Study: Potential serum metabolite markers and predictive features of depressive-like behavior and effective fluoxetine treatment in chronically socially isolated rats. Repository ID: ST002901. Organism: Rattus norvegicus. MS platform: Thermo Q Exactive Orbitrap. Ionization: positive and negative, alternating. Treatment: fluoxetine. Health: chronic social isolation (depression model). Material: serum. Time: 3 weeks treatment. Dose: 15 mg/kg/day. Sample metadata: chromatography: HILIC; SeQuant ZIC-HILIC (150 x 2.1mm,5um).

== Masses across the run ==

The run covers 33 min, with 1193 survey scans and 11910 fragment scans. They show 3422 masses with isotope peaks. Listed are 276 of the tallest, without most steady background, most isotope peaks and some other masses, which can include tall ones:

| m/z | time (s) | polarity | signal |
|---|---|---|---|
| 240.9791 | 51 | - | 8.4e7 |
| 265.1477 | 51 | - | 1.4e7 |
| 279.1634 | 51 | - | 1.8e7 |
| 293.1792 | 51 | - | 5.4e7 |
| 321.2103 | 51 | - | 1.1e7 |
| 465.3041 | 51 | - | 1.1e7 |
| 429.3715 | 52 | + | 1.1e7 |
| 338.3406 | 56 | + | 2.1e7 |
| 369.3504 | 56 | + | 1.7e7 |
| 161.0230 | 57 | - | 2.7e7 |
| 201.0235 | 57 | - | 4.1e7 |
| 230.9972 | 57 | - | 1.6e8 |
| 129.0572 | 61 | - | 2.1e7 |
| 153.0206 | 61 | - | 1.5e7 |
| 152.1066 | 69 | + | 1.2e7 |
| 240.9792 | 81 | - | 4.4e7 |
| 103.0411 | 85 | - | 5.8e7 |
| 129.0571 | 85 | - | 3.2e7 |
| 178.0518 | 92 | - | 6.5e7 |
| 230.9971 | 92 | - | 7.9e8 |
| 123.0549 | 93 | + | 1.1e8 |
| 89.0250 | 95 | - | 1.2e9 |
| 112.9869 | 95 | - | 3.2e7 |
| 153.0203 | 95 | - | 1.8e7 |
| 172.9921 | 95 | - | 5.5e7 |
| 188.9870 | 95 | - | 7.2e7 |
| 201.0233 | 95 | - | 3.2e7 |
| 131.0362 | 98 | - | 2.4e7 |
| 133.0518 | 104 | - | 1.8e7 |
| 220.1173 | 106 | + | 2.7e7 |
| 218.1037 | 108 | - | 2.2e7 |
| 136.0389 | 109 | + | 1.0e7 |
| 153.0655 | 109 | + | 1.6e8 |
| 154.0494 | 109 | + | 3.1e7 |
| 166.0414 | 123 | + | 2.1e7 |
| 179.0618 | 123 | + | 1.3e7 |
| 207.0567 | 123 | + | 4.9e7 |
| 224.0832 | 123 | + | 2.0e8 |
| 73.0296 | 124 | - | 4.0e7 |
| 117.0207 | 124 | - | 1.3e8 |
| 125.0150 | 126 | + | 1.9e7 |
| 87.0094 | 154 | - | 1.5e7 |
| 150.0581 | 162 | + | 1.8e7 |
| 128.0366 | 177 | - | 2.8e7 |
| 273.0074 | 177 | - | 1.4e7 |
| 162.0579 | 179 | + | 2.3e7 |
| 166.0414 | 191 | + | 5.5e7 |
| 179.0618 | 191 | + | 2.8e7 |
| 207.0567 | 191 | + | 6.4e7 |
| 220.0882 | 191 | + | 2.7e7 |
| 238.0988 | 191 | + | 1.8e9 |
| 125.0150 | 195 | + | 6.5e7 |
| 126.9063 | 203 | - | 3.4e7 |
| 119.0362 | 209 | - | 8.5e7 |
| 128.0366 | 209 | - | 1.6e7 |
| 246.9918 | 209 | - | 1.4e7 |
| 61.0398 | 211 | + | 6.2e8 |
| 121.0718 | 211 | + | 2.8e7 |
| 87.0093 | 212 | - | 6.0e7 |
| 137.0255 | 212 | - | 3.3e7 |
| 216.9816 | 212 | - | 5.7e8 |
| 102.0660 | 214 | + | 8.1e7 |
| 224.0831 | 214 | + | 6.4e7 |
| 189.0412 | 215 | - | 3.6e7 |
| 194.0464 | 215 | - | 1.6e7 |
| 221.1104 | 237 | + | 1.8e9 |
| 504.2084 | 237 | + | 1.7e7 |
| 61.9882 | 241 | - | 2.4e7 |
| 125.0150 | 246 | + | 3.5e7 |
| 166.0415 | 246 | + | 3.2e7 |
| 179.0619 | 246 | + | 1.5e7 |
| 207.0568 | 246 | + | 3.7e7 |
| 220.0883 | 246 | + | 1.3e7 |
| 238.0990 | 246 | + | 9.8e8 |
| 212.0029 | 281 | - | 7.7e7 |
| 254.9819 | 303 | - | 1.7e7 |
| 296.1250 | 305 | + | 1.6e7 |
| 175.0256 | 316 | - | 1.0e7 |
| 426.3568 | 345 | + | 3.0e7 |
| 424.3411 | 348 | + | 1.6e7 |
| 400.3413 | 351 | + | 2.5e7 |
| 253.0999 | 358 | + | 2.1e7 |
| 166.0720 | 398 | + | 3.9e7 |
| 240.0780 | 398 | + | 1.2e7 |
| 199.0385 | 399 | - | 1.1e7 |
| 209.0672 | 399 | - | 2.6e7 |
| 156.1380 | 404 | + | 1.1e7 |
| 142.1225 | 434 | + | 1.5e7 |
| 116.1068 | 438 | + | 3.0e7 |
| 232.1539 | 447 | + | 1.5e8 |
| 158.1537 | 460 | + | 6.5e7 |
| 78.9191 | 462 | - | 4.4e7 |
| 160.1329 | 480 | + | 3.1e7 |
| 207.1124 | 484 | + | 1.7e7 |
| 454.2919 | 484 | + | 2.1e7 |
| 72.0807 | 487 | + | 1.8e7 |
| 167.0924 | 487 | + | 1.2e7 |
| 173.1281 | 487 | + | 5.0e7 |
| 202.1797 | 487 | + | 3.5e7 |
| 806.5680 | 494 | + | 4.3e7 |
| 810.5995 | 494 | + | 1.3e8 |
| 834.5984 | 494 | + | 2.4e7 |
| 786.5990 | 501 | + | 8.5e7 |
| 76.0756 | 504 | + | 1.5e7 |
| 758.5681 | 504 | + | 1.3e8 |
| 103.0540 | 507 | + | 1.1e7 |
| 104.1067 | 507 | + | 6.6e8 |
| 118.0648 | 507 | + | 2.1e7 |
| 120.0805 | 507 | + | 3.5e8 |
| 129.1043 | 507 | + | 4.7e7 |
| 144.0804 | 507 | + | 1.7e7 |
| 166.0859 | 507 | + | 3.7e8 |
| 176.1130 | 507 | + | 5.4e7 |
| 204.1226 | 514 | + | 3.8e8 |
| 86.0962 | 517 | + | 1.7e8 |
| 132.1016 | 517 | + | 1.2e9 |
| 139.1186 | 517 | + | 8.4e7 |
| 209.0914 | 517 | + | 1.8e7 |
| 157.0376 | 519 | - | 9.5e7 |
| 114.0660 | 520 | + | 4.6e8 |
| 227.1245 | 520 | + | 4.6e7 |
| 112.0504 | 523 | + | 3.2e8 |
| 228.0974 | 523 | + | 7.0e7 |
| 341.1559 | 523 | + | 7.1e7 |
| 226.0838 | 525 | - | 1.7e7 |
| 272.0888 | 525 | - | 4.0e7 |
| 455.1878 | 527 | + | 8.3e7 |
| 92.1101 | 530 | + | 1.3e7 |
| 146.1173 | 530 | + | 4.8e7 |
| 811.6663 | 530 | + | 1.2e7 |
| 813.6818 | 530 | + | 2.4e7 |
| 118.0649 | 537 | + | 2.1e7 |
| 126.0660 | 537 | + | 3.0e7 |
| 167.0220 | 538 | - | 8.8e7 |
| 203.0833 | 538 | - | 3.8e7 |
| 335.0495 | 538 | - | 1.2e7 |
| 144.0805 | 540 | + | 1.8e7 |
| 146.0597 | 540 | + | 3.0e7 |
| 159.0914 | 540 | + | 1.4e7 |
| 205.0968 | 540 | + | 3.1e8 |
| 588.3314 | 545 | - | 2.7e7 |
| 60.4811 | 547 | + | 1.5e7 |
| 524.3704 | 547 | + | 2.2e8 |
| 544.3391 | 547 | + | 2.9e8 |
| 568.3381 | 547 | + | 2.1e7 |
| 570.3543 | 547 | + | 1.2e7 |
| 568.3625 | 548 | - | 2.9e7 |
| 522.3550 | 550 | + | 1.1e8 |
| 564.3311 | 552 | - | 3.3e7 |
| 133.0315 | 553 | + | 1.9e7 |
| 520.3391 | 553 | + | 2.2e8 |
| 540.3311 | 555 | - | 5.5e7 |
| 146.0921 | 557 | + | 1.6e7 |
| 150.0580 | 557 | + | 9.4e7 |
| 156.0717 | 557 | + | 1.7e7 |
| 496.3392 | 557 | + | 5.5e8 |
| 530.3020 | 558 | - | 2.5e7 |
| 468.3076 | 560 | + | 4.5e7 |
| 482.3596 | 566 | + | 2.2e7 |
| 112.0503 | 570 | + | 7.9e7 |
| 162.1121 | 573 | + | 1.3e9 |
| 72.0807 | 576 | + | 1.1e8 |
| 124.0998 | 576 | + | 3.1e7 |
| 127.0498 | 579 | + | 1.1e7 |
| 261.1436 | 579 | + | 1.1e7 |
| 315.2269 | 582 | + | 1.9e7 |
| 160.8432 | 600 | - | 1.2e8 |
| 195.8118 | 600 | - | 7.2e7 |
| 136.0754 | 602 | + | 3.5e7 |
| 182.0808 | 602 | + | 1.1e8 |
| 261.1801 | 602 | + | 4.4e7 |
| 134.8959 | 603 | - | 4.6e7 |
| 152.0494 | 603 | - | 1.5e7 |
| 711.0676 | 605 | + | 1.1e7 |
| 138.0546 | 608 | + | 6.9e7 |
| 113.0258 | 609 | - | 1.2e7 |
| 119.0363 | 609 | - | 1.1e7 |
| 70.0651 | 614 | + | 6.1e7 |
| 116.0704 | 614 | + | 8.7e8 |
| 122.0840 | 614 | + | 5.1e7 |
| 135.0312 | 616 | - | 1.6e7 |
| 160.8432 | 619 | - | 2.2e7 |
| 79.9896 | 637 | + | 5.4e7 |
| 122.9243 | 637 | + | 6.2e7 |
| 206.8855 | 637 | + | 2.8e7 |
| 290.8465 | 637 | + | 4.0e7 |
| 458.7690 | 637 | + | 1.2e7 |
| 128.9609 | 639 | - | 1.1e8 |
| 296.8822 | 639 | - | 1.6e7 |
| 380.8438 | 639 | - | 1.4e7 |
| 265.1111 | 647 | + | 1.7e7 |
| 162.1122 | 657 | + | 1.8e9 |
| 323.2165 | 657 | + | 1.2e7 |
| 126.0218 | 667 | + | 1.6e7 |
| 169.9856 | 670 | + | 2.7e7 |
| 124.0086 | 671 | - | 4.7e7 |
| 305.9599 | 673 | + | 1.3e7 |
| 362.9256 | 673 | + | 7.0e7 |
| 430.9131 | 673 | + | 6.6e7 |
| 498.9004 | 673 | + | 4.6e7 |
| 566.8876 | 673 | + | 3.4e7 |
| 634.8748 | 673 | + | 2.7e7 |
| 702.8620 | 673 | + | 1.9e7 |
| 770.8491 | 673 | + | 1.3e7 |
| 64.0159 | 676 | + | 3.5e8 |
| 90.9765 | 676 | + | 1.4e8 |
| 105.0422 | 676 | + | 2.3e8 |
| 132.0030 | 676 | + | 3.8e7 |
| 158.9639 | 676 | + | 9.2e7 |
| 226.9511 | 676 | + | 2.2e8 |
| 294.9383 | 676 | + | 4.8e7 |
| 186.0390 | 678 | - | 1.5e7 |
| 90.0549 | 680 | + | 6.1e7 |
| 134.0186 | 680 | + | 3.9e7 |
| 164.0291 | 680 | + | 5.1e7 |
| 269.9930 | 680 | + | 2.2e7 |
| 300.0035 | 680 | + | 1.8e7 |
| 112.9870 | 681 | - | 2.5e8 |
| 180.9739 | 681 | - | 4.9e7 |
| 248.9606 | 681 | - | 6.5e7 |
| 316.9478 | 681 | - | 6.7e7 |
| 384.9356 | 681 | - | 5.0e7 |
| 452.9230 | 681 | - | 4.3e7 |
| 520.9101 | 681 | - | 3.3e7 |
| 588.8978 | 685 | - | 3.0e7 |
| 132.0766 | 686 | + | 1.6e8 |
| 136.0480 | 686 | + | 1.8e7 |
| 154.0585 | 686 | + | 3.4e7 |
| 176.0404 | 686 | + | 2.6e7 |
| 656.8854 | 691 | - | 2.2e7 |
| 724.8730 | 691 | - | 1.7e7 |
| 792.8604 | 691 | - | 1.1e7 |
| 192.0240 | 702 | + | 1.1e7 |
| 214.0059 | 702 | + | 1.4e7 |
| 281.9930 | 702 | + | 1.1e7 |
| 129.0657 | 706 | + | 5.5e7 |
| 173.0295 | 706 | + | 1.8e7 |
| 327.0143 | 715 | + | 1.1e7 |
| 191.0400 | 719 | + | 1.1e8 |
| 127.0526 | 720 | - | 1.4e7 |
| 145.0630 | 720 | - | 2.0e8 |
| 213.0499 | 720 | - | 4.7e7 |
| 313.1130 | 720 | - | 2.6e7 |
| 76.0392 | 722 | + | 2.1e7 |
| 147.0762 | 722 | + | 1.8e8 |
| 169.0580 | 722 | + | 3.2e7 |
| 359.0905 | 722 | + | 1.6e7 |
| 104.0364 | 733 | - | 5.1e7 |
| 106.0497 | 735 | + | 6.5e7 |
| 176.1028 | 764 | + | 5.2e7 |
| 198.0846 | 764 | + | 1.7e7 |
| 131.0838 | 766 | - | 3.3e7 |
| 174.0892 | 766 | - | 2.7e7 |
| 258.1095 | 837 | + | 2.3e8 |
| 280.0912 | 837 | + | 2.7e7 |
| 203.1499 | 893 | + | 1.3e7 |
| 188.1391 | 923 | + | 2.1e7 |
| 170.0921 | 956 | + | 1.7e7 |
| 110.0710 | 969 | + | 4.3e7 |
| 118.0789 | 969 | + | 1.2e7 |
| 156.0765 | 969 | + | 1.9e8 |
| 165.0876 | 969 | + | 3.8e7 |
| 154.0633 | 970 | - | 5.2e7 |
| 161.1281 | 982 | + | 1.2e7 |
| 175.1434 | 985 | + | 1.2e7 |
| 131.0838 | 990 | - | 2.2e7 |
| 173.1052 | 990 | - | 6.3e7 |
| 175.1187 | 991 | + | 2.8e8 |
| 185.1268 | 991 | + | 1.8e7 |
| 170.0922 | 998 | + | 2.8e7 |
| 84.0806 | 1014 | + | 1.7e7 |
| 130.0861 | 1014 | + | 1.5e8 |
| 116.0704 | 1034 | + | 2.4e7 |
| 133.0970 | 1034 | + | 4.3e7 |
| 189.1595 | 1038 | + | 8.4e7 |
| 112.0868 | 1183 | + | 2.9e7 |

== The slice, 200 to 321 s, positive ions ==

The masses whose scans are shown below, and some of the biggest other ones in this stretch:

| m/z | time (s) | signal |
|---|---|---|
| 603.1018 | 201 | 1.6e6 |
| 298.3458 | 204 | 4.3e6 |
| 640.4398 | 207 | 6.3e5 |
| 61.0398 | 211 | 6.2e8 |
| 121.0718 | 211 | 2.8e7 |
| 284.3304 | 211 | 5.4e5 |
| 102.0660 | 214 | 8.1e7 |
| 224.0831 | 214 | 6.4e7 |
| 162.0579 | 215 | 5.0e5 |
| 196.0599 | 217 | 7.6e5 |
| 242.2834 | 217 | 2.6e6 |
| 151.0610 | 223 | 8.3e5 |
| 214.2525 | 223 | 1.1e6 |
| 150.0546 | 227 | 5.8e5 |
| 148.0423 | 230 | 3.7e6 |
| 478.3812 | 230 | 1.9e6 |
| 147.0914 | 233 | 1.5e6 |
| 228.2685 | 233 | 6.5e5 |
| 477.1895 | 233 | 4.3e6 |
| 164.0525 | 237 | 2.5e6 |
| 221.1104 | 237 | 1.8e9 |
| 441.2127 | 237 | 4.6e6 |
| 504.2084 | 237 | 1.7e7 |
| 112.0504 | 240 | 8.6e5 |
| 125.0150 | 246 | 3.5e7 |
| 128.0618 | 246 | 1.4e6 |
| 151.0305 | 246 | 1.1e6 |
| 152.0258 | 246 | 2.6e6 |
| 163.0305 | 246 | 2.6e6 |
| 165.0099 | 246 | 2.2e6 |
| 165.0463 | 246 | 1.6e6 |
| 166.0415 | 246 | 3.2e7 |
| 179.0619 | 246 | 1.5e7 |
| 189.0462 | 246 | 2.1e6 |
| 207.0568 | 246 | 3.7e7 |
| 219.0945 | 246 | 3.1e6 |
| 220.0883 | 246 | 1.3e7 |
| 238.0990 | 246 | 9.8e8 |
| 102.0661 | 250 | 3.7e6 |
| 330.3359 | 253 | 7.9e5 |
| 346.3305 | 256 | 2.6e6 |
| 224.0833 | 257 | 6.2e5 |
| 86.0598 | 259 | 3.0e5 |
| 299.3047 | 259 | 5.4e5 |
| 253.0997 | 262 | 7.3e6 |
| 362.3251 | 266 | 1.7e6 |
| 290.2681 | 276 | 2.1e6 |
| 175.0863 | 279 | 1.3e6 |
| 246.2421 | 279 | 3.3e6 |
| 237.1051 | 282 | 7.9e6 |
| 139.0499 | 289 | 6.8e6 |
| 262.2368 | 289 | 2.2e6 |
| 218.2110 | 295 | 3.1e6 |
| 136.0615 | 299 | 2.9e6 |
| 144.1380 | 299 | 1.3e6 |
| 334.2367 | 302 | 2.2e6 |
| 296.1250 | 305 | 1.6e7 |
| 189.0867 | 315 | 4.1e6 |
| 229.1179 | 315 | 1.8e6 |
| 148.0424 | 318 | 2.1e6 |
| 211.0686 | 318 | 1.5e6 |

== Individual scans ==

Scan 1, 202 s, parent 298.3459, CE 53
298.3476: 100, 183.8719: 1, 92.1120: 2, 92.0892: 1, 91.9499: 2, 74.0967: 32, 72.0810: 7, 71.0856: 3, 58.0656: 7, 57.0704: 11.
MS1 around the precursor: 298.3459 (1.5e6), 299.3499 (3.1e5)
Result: The ion is C20H44N+. Estimated probability 1.00. Class: Organonitrogen compounds.
Peaks: 57.0704 C4H9+; 58.0656 C3H8N+; 71.0856 C5H11+; 72.0810 C4H10N+; 74.0967 C4H12N+; 298.3476 precursor

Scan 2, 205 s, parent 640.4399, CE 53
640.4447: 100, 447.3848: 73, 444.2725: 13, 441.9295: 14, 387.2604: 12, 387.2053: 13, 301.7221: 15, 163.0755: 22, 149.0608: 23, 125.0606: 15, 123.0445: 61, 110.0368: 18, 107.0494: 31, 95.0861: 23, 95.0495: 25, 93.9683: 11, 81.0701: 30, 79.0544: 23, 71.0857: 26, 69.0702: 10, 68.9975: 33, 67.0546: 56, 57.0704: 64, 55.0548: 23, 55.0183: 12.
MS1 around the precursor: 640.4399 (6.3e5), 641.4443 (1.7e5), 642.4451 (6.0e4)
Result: Ion C35H62NO9+, likely [M+NH4]+ of C35H58O9; structure open. Estimated probability 0.92.
Ranked candidates for C35H58O9 [M+NH4]+: CCCCCCCCCCCCCCCCCCCCCC(=O)Cc1cc(O)cc(OC2OC(C(=O)O)C(O)C(O)C2O)c1 (in silico) 0.22; none of these 0.78
Peaks: 55.0183 C3H3O+; 55.0548 C4H7+; 57.0704 C4H9+; 67.0546 C5H7+; 68.9975 C3HO2+; 69.0702 C5H9+; 71.0857 C5H11+; 79.0544 C6H7+; 81.0701 C6H9+; 95.0495 C6H7O+; 95.0861 C7H11+; 107.0494 C7H7O+; 110.0368 C6H6O2+•; 123.0445 C7H7O2+; 125.0606 C7H9O2+; 149.0608 C9H9O2+; 163.0755 C10H11O2+; 444.2725 C23H40O8+•; 447.3848 C29H51O3+; 640.4447 precursor

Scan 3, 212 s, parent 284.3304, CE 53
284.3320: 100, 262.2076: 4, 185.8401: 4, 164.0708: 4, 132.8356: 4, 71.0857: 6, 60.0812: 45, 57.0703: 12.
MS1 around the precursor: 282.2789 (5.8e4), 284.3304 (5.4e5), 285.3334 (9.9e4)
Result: Ion C19H42N+, likely [M]+ of C19H42N; structure open. Estimated probability 0.97. Class: Organonitrogen compounds.
Ranked candidates for C19H42N [M]+: cetrimonium, CCCCCCCCCCCCCCCC[N+](C)(C)C 0.17; none of these 0.83
Peaks: 57.0703 C4H9+; 60.0812 C3H10N+; 71.0857 C5H11+; 284.3320 precursor

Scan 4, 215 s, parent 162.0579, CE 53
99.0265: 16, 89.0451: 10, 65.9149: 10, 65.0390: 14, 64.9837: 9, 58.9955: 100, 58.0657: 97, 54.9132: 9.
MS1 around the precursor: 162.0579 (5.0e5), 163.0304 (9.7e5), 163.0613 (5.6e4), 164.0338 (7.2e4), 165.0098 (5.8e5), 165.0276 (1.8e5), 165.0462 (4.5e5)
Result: Ion C6H12NO2S+, likely [M+H]+ of C6H11NO2S; structure open. Estimated probability 0.96.
Ranked candidates for C6H11NO2S [M+H]+: CC1(C)NC(C(=O)O)CS1 0.29; 2-ethyl-1,3-thiazolidine-4-carboxylic acid, CCC1NC(C(=O)O)CS1 0.24; 6-methylthiomorpholine-3-carboxylic acid, CC1CNC(C(=O)O)CS1 0.04; none of these 0.43
Peaks: 58.0657 C3H8N+; 58.9955 C2H3S+; 65.0390 C5H5+; 99.0265 C5H7S+ (CH5NO2 lost)

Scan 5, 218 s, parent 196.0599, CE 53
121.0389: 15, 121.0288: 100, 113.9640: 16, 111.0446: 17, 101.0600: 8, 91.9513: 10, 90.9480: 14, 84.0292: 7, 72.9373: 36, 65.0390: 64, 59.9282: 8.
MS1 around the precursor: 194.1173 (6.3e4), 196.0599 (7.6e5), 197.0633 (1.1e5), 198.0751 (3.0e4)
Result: The ion is C9H10NO4+. Estimated probability 1.00.
Peaks: 65.0390 C5H5+; 111.0446 C6H7O2+ (C3H3NO2 lost); 121.0288 C7H5O2+ (C2H5NO2 lost)

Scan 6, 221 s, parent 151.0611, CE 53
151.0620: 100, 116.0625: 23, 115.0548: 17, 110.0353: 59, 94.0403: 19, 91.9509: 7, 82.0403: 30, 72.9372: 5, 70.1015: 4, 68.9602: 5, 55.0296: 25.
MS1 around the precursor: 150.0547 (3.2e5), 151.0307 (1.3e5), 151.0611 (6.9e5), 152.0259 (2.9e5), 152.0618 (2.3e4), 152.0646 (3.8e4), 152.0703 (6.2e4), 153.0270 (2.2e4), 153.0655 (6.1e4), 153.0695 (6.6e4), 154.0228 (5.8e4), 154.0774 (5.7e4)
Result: The ion is C6H7N4O+. Estimated probability 1.00.
Peaks: 55.0296 C2H3N2+ (C4H4N2O lost); 82.0403 C3H4N3+ (C3H3NO lost); 94.0403 C4H4N3+ (C2H3NO lost); 110.0353 C4H4N3O+ (C2H3N lost); 151.0620 precursor

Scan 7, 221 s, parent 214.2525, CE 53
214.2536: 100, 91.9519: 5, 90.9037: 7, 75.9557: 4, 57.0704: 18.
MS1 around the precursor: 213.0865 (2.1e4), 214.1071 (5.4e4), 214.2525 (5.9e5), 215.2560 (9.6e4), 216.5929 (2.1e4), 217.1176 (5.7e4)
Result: The ion is C14H32N+. Estimated probability 0.99. Class: Organonitrogen compounds.
Peaks: 57.0704 C4H9+; 214.2536 precursor

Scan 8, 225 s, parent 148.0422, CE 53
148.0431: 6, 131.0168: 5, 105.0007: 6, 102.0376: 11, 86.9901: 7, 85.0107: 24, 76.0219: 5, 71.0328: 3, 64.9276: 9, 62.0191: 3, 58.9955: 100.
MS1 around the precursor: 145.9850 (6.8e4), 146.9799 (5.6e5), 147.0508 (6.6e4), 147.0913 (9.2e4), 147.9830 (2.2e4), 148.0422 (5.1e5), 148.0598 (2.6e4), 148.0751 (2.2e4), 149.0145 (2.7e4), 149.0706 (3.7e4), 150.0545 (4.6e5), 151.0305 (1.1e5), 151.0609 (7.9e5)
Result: The ion is C5H10NO2S+. Estimated probability 1.00. Class: Carboxylic acids and derivatives.
Peaks: 58.9955 C2H3S+ (C3H7NO2 lost); 76.0219 C2H6NS+ (C3H4O2 lost); 85.0107 C4H5S+ (CH5NO2 lost); 86.9901 C3H3OS+ (C2H7NO lost); 102.0376 C4H8NS+ (CH2O2 lost); 105.0007 C3H5O2S+ (C2H5N lost); 131.0168 C5H7O2S+ (NH3 lost); 148.0431 precursor

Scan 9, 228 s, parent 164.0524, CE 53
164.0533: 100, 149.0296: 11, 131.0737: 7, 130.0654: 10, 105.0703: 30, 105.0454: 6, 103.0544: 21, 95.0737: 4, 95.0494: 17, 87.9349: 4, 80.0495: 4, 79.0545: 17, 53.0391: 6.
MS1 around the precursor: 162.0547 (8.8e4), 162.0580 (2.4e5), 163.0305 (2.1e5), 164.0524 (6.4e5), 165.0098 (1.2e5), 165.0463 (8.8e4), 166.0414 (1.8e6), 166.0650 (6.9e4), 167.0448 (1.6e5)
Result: The ion is C9H10NS+. Estimated probability 0.97.
Peaks: 53.0391 C4H5+; 79.0545 C6H7+ (C3H3NS lost); 80.0495 C5H6N+ (C4H4S lost); 103.0544 C8H7+ (CH3NS lost); 105.0703 C8H9+ (CHNS lost); 130.0654 C9H8N+ (H2S lost); 131.0737 C9H9N+•; 149.0296 C8H7NS+•; 164.0533 precursor

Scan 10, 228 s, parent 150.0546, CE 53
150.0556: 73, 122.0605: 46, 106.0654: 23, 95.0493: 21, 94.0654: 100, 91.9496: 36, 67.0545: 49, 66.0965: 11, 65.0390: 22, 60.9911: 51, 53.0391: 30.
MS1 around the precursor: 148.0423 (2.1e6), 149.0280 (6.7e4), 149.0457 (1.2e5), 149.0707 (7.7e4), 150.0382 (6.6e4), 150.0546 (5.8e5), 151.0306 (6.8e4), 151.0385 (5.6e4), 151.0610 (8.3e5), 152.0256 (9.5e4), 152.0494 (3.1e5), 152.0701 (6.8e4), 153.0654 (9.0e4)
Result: Likely Pyridoxal, Cc1ncc(CO)c(C=O)c1O (C8H9NO3, [M+H-H2O]+). Estimated probability 0.74. Class: Pyridines and derivatives.
Ranked candidates for C8H9NO3 [M+H-H2O]+: Pyridoxal, Cc1ncc(CO)c(C=O)c1O 0.74; none of these 0.26
Peaks: 53.0391 C4H5+ (C4H3NO2 lost); 65.0390 C5H5+ (C3H3NO2 lost); 67.0545 C5H7+ (C3HNO2 lost); 94.0654 C6H8N+ (C2O2 lost); 95.0493 C6H7O+ (C2HNO lost); 106.0654 C7H8N+ (CO2 lost); 122.0605 C7H8NO+ (CO lost); 150.0556 precursor

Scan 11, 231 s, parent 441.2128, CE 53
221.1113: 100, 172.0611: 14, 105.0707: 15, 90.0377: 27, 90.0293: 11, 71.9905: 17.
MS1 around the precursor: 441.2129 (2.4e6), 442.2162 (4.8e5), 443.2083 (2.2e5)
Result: The ion is C24H33N4S2+. Estimated probability 0.96. Class: Benzene and substituted derivatives.
Peaks: 71.9905 C2H2NS+; 90.0377 C3H8NS+; 105.0707 C8H9+; 221.1113 C12H17N2S+

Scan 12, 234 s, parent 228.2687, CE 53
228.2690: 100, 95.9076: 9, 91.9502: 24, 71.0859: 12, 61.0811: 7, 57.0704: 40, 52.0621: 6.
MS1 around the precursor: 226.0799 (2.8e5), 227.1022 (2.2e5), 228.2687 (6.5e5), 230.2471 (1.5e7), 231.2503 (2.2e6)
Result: The ion is C15H34N+. Estimated probability 0.96. Class: Organonitrogen compounds. A better scan would help confirm this.
Peaks: 57.0704 C4H9+; 71.0859 C5H11+; 228.2690 precursor

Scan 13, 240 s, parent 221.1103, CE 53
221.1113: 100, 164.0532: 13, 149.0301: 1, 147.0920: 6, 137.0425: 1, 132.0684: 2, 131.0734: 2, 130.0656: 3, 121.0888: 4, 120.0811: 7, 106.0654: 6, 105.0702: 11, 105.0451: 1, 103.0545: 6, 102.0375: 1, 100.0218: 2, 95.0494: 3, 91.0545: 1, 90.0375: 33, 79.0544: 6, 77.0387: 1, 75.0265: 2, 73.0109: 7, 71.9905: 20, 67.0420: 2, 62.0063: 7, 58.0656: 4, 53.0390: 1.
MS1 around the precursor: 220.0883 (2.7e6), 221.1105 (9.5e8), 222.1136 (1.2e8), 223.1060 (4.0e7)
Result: Level 2: Xylazine | C12H16N2S | [M+H]+ | Cc1cccc(C)c1NC1=NCCCS1. Class: Benzene and substituted derivatives.
Peaks: 58.0656 C3H8N+; 62.0063 CH4NS+; 71.9905 C2H2NS+; 73.0109 C3H5S+; 75.0265 C3H7S+; 90.0375 C3H8NS+; 100.0218 C4H6NS+ (piece *C1=NCCCS1); 103.0545 C8H7+; 105.0702 C8H9+ (piece *c1c(C)cccc1C); 106.0654 C7H8N+; 120.0811 C8H10N+ (piece *Nc1c(C)cccc1C); 121.0888 C8H11N+•; 130.0656 C9H8N+ (C3H9NS lost); 147.0920 C9H11N2+ (C3H6S lost); 164.0532 C9H10NS+ (C3H7N lost); 221.1113 precursor

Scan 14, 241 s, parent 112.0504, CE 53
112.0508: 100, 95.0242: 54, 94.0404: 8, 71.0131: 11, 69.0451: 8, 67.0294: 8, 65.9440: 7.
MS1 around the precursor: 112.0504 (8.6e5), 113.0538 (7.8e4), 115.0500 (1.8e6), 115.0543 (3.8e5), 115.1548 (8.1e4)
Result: [M+H]+ of C4H5N3O; probably Cytosine, N=c1ccnc(O)[nH]1 or a near isomer. Estimated probability 0.73. Class: Diazines.
Ranked candidates for C4H5N3O [M+H]+: Cytosine, N=c1ccnc(O)[nH]1 0.44; none of these 0.56
Peaks: 67.0294 C3H3N2+ (CH3NO lost); 69.0451 C3H5N2+ (HNCO lost); 94.0404 C4H4N3+ (H2O lost); 95.0242 C4H3N2O+ (NH3 lost); 112.0508 precursor

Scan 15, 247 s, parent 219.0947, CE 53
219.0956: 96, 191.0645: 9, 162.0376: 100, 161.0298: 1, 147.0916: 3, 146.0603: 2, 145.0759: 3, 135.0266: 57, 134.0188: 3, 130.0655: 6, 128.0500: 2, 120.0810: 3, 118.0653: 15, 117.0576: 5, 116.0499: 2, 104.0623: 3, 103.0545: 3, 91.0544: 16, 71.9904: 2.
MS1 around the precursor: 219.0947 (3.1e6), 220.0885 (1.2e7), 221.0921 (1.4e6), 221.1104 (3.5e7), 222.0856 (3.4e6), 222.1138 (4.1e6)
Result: Ion C12H15N2S+, likely [M+H]+ of C12H14N2S; structure open. Estimated probability 0.97.
Peaks: 91.0544 C7H7+; 118.0653 C8H8N+; 130.0655 C9H8N+ (C3H7NS lost); 135.0266 C8H7S+ (C4H8N2 lost); 162.0376 C9H8NS+ (C3H7N lost); 191.0645 C10H11N2S+ (C2H4 lost); 219.0956 precursor

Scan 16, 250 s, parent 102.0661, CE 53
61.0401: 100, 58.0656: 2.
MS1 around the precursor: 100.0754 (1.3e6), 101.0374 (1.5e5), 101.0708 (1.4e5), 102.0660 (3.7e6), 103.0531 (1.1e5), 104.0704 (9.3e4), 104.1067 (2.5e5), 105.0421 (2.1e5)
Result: The ion is C3H8N3O+. Estimated probability 1.00.

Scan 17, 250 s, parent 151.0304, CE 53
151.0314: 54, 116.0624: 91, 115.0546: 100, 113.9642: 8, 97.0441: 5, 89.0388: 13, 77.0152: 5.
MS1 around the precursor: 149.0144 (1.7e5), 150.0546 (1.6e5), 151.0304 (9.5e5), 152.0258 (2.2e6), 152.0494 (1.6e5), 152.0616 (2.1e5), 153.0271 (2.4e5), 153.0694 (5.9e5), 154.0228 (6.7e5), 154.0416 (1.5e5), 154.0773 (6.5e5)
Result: The ion is C9H8Cl+. Estimated probability 0.99.
Peaks: 89.0388 C7H5+ (C2H3Cl lost); 115.0546 C9H7+ (HCl lost); 116.0624 C9H8+•; 151.0314 precursor

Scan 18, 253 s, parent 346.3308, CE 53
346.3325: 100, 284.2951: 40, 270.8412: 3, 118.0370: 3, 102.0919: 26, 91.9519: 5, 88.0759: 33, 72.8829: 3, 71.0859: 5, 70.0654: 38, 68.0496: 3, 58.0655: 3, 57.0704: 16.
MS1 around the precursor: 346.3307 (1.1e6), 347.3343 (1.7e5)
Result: The ion is C20H44NO3+. Estimated probability 1.00.
Peaks: 57.0704 C4H9+; 58.0655 C3H8N+; 68.0496 C4H6N+; 70.0654 C4H8N+; 71.0859 C5H11+; 88.0759 C4H10NO+; 102.0919 C5H12NO+; 284.2951 C18H38NO+ (C2H6O2 lost); 346.3325 precursor

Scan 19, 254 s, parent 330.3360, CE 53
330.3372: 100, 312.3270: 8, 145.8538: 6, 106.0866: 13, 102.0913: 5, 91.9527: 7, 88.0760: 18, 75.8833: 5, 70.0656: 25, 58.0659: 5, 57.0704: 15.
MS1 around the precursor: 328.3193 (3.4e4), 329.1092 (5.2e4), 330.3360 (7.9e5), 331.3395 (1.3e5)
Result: The ion is C20H44NO2+. Estimated probability 1.00.
Peaks: 57.0704 C4H9+; 312.3270 C20H42NO+ (H2O lost); 330.3372 precursor

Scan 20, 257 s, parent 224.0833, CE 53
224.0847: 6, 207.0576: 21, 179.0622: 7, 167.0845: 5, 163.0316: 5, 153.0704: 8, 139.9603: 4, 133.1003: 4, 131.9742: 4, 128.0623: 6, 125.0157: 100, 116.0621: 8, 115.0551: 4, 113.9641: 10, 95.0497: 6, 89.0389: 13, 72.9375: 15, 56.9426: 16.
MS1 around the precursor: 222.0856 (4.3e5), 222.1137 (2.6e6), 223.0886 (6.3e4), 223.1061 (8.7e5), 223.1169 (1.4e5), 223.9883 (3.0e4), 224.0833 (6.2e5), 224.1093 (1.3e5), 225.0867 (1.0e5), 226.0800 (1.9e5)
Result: The ion is C12H15ClNO+. Estimated probability 1.00. Class: Benzene and substituted derivatives.
Peaks: 89.0389 C7H5+; 95.0497 C6H7O+; 125.0157 C7H6Cl+ (C5H9NO lost); 163.0316 C10H8Cl+ (C2H7NO lost); 179.0622 C11H12Cl+ (CH3NO lost); 207.0576 C12H12ClO+ (NH3 lost); 224.0847 precursor

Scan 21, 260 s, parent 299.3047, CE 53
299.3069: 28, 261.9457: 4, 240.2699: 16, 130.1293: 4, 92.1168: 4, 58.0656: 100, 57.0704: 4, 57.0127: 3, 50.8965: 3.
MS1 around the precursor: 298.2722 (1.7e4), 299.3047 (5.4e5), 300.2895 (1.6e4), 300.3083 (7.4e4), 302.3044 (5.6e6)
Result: The ion is C18H39N2O+. Estimated probability 0.99.
Peaks: 57.0704 C4H9+; 58.0656 C3H8N+; 240.2699 C16H34N+ (C2H5NO lost); 299.3069 precursor

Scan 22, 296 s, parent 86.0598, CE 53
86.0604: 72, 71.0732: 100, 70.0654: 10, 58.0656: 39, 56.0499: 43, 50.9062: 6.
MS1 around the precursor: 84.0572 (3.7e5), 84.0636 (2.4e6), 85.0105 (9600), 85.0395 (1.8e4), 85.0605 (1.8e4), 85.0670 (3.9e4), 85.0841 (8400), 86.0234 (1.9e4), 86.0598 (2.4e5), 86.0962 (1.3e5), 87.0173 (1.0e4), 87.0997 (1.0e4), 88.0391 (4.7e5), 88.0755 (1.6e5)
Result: Ion C4H8NO+, likely [M+H]+ of C4H7NO; structure open.

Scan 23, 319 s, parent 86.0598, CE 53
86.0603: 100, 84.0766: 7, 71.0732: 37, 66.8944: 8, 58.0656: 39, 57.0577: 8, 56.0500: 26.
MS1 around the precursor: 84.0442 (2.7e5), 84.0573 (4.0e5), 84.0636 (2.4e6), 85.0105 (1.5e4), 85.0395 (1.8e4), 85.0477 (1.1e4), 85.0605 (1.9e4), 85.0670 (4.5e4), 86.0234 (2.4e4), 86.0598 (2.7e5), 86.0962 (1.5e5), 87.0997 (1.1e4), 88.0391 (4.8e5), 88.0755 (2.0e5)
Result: Ion C4H8NO+, likely [M+H]+ of C4H7NO; structure open. Estimated probability 0.87.
Ranked candidates for C4H7NO [M+H]+: 2-Pyrrolidinone, OC1=NCCC1 0.13; 1-(aziridin-1-yl)ethanone, CC(=O)N1CC1 0.04; none of these 0.83
Peaks: 56.0500 C3H6N+ (CH2O lost); 58.0656 C3H8N+ (CO lost); 86.0603 precursor

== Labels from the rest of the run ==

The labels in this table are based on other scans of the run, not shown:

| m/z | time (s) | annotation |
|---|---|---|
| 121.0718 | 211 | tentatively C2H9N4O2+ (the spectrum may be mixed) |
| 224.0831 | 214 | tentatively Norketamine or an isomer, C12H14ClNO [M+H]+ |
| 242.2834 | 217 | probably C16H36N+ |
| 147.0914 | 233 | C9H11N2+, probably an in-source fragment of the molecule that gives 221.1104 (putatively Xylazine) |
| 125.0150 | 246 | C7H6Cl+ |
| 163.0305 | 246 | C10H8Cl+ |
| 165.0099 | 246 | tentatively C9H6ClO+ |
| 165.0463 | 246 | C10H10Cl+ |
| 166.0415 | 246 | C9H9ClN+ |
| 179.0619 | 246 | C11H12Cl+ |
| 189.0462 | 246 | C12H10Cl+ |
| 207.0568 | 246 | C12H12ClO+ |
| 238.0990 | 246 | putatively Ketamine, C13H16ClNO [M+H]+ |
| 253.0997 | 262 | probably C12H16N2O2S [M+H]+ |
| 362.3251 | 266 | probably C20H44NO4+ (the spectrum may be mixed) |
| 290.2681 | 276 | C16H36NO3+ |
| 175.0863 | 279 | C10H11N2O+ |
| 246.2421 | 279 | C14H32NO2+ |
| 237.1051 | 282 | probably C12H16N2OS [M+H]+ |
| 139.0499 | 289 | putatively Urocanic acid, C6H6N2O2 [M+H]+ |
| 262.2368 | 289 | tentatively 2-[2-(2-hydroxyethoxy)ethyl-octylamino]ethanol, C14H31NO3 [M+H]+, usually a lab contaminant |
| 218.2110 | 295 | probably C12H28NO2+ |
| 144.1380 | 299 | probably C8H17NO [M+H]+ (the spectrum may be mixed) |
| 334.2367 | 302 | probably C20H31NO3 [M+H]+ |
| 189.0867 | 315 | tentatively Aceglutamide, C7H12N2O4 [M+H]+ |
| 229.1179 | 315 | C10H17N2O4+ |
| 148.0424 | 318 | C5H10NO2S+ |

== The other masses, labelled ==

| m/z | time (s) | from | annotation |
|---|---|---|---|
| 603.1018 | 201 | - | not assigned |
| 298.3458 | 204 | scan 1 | C20H44N+ |
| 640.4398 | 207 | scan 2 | probably C35H58O9 [M+NH4]+ |
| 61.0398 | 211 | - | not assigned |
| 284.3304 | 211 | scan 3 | probably C19H42N [M]+ |
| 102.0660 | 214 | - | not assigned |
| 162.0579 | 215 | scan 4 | probably C6H11NO2S [M+H]+ |
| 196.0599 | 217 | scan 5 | C9H10NO4+ |
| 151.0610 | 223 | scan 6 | C6H7N4O+ |
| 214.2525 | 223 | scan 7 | C14H32N+ |
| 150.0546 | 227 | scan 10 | likely Pyridoxal, C8H9NO3 [M+H-H2O]+ |
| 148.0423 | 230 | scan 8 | C5H10NO2S+ |
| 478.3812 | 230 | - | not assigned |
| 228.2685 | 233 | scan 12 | probably C15H34N+ |
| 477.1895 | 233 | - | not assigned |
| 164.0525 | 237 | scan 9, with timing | C9H10NS+, probably an in-source fragment of the molecule that gives 221.1104 (putatively Xylazine) |
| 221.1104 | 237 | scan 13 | putatively Xylazine, C12H16N2S [M+H]+ |
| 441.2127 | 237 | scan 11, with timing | probably [2M+H]+ of the molecule that gives 221.1104 (putatively Xylazine) |
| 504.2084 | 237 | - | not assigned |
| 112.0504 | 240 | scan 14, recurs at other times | likely Cytosine or an isomer, C4H5N3O [M+H]+ (perhaps background, or a peak's tail) |
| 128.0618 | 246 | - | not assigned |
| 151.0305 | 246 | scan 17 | C9H8Cl+ |
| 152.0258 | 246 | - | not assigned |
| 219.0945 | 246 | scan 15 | probably C12H14N2S [M+H]+ |
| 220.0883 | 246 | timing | probably [M+H-H2O]+ of the molecule that gives 238.0990 (putatively Ketamine) |
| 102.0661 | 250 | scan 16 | C3H8N3O+ |
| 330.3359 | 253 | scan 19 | C20H44NO2+ |
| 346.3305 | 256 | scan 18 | C20H44NO3+ |
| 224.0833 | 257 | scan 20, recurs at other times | C12H15ClNO+ (perhaps background, or a peak's tail) |
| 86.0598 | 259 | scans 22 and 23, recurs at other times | probably C4H7NO [M+H]+ (perhaps background, or a peak's tail) |
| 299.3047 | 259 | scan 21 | C18H39N2O+ |
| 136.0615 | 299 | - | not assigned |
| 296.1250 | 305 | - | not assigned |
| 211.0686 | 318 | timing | probably [M+Na]+ of the molecule that gives 189.0867 (tentatively Aceglutamide) |

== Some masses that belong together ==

- At 237 s, 4 masses probably come from one molecule, putatively Xylazine (C12H16N2S): 221.1104 [M+H]+, 441.2127 [2M+H]+, 147.0914 fragment and 164.0525 fragment.
- At 246 s, 2 masses probably come from one molecule, putatively Ketamine (C13H16ClNO): 238.0990 [M+H]+ and 220.0883 [M+H-H2O]+.
- At 315 s, 2 masses probably come from one molecule, tentatively Aceglutamide (C7H12N2O4): 189.0867 [M+H]+ and 211.0686 [M+Na]+.